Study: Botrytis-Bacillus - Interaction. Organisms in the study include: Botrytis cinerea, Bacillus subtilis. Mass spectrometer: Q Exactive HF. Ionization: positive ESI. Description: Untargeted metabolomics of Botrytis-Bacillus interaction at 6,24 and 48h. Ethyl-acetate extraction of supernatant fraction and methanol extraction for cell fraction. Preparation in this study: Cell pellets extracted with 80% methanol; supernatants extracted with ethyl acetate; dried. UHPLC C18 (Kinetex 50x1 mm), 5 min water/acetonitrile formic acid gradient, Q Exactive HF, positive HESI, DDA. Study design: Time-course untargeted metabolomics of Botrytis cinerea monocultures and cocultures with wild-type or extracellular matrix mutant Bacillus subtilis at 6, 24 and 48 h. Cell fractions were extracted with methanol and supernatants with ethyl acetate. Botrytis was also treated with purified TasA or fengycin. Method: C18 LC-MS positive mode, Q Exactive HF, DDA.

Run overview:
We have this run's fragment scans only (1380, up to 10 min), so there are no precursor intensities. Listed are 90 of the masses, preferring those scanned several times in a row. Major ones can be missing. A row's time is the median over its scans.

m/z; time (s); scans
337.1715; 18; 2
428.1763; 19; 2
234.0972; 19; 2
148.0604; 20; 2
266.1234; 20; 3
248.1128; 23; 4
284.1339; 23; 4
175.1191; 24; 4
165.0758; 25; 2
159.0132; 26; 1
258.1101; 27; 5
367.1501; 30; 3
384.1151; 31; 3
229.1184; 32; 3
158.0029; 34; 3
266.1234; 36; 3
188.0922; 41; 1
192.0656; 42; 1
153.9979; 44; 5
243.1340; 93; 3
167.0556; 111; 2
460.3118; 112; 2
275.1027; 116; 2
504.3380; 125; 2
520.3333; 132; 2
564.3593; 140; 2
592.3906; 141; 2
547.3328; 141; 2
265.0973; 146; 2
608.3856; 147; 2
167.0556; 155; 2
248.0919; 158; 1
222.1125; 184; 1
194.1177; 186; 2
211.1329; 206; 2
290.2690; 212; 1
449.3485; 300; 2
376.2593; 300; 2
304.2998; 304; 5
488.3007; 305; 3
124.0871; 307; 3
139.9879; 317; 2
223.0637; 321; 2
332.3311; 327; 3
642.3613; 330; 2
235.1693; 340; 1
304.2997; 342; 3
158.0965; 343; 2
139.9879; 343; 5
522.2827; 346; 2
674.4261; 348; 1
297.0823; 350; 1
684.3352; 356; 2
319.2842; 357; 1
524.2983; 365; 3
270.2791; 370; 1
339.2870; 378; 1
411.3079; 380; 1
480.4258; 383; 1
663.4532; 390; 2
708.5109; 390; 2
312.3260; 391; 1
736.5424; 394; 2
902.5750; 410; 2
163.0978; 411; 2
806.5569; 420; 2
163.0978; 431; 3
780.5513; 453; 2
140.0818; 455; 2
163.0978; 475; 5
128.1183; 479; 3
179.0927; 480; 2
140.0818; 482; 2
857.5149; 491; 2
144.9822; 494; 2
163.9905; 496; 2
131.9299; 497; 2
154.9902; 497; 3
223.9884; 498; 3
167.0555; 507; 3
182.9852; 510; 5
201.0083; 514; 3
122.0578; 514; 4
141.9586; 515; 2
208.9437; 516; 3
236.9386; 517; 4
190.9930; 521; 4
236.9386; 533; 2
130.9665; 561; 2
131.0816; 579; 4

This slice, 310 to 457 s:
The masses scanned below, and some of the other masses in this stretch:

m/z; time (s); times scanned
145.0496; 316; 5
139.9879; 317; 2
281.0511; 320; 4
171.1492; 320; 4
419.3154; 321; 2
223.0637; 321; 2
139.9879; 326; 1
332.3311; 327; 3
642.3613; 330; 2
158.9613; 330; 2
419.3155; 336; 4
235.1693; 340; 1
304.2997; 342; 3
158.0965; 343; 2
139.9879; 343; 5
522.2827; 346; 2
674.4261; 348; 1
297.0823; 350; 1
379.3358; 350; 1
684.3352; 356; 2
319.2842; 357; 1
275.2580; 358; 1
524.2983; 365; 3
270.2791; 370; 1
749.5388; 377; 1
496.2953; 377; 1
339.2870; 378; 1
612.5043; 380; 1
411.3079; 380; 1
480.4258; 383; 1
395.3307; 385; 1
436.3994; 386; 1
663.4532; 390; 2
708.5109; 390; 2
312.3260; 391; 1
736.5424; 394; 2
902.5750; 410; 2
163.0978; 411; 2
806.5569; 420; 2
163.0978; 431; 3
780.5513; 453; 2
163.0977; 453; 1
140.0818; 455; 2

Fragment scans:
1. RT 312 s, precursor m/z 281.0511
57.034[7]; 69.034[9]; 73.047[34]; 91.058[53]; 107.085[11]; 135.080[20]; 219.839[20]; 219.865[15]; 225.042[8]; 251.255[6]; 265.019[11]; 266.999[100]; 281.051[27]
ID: Reads as siloxane background ion.

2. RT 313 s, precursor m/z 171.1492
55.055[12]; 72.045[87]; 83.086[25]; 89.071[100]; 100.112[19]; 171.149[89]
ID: Likely formula C9H18N2O ([M+H]+, ion C9H19N2O+).
Ranked candidates for C9H18N2O [M+H]+: 3-Cyclohexyl-1,1-dimethylurea, CN(C)C(=O)NC1CCCCC1 (0.28); not listed (0.72)
Fragment ions: 171.149: precursor; 100.112: C6H14N+ (C3H5NO lost); 89.071: C3H9N2O+ (C6H10 lost); 83.086: C6H11+ (C3H8N2O lost); 72.045: C3H6NO+ (C6H13N lost); 55.055: C4H7+ (C5H12N2O lost)

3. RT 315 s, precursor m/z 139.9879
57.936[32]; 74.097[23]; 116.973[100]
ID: Reads as inorganic or metal-containing ion. A better scan would help confirm this.

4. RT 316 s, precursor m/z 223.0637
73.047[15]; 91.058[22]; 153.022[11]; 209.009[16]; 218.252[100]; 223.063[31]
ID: Reads as metal adduct ion. A better scan would help confirm this.

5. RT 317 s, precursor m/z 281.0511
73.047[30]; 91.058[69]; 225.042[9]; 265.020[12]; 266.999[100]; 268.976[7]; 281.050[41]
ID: Reads as siloxane background ion.

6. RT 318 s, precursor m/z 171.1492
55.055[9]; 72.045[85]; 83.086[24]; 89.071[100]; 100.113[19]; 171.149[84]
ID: Likely formula C9H18N2O ([M+H]+, ion C9H19N2O+).
Ranked candidates for C9H18N2O [M+H]+: 3-Cyclohexyl-1,1-dimethylurea, CN(C)C(=O)NC1CCCCC1 (0.28); not listed (0.72)
Fragment ions: 171.149: precursor; 100.113: C6H14N+ (C3H5NO lost); 89.071: C3H9N2O+ (C6H10 lost); 83.086: C6H11+ (C3H8N2O lost); 72.045: C3H6NO+ (C6H13N lost); 55.055: C4H7+ (C5H12N2O lost)

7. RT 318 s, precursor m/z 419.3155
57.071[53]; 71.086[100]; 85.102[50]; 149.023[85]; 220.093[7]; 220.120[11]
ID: Likely formula C26H42O4 ([M+H]+, ion C26H43O4+). Class: Benzene and substituted derivatives.
Fragment ions: 149.023: C8H5O3+; 85.102: C6H13+; 71.086: C5H11+; 57.071: C4H9+

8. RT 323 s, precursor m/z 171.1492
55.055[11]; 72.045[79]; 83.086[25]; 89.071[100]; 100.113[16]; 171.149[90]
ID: Likely formula C9H18N2O ([M+H]+, ion C9H19N2O+).
Ranked candidates for C9H18N2O [M+H]+: 3-Cyclohexyl-1,1-dimethylurea, CN(C)C(=O)NC1CCCCC1 (0.28); not listed (0.72)
Fragment ions: 171.149: precursor; 100.113: C6H14N+ (C3H5NO lost); 89.071: C3H9N2O+ (C6H10 lost); 83.086: C6H11+ (C3H8N2O lost); 72.045: C3H6NO+ (C6H13N lost); 55.055: C4H7+ (C5H12N2O lost)

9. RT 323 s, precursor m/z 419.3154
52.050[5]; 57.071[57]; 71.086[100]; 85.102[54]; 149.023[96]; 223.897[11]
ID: Likely formula C26H42O4 ([M+H]+, ion C26H43O4+). Class: Benzene and substituted derivatives.
Fragment ions: 149.023: C8H5O3+; 85.102: C6H13+; 71.086: C5H11+; 57.071: C4H9+

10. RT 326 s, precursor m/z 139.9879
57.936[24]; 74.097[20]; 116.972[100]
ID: Reads as inorganic or metal-containing ion. A better scan would help confirm this.

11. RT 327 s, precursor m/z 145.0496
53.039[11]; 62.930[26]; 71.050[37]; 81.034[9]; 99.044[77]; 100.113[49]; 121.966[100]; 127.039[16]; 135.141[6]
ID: Ion formula C6H9O4+; adduct and structure open. May be an in-source fragment. Much of the strong signal is not assigned to this ion.

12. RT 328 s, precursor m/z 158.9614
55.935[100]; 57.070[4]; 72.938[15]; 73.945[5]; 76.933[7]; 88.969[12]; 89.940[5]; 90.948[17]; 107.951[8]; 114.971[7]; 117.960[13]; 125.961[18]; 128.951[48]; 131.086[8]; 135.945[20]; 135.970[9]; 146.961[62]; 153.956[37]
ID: Reads as salt cluster ion.

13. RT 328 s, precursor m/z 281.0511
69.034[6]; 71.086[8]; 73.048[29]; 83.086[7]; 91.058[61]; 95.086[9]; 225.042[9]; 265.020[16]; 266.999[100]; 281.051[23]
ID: Reads as siloxane background ion.

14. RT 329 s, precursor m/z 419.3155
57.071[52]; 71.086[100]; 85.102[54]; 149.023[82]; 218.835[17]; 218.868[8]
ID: Likely formula C26H42O4 ([M+H]+, ion C26H43O4+). Class: Benzene and substituted derivatives.
Fragment ions: 149.023: C8H5O3+; 85.102: C6H13+; 71.086: C5H11+; 57.071: C4H9+

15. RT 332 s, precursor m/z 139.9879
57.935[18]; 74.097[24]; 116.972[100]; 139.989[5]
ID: Reads as inorganic or metal-containing ion.

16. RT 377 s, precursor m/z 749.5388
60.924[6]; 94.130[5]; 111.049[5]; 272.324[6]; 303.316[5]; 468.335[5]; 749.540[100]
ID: Ion formula C38H78NaO12+; adduct and structure open. Another ion of the same compound would help confirm this.

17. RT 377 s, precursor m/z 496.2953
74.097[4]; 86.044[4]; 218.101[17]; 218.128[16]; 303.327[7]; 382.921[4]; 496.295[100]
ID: Tentative composition C28H44NNaO3P+. Another ion of the same compound would help confirm this.

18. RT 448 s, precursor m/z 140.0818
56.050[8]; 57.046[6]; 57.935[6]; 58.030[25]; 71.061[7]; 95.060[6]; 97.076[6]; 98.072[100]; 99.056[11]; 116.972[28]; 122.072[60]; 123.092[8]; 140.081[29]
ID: Likely formula C6H9N3O ([M+H]+, ion C6H10N3O+).
Fragment ions: 140.081: precursor; 122.072: C6H8N3+ (H2O lost); 99.056: C4H7N2O+ (C2H3N lost); 98.072: C4H8N3+ (C2H2O lost); 97.076: C5H9N2+ (HNCO lost); 95.060: C5H7N2+ (CH3NO lost); 71.061: C3H7N2+ (C3H3NO lost); 58.030: C2H4NO+ (C4H6N2 lost); 57.046: C2H5N2+ (C4H5NO lost); 56.050: C3H6N+ (C3H4N2O lost)

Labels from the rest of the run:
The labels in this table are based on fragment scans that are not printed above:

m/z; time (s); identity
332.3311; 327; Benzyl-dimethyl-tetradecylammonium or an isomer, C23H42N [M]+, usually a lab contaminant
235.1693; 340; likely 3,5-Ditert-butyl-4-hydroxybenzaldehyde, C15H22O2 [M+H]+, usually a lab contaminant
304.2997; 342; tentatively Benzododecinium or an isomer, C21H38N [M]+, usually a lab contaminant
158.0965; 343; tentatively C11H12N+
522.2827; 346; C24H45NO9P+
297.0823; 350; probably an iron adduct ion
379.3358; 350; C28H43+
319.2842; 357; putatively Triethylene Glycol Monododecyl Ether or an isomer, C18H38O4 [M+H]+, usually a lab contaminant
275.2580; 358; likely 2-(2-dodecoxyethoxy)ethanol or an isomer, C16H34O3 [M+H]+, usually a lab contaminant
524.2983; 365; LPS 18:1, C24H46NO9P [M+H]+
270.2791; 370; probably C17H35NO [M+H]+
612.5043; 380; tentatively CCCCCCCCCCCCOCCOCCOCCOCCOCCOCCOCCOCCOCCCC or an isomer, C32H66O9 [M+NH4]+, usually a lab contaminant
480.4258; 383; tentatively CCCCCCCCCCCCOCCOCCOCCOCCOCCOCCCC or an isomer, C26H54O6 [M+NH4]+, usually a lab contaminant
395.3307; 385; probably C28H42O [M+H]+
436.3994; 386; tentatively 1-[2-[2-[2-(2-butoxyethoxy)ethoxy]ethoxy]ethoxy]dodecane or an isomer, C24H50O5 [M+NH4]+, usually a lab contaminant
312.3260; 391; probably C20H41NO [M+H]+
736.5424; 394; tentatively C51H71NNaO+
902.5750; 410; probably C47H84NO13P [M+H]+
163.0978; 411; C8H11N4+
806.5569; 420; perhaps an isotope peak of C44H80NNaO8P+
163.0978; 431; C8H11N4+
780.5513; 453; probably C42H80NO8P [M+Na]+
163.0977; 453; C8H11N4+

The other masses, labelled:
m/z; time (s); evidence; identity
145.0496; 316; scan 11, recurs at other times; probably C6H9O4+ (the spectrum may be mixed) (perhaps background, or a peak's tail)
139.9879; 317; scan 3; probably an inorganic or metal-containing ion
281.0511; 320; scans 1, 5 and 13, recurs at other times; probably a siloxane background ion (perhaps background, or a peak's tail)
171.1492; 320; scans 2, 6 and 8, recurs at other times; probably C9H18N2O [M+H]+ (perhaps background, or a peak's tail)
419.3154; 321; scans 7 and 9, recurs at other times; probably C26H42O4 [M+H]+ (perhaps background, or a peak's tail)
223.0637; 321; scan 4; probably a metal adduct ion
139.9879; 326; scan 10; probably an inorganic or metal-containing ion
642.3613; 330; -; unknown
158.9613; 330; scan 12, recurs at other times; probably a salt cluster ion (perhaps background, or a peak's tail)
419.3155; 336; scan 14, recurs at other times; probably C26H42O4 [M+H]+ (perhaps background, or a peak's tail)
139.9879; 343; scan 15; probably an inorganic or metal-containing ion
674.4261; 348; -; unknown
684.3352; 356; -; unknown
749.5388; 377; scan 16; probably C38H78NaO12+
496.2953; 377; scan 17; tentatively C28H44NNaO3P+
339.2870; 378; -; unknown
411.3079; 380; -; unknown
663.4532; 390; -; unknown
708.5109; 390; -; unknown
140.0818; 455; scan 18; probably C6H9N3O [M+H]+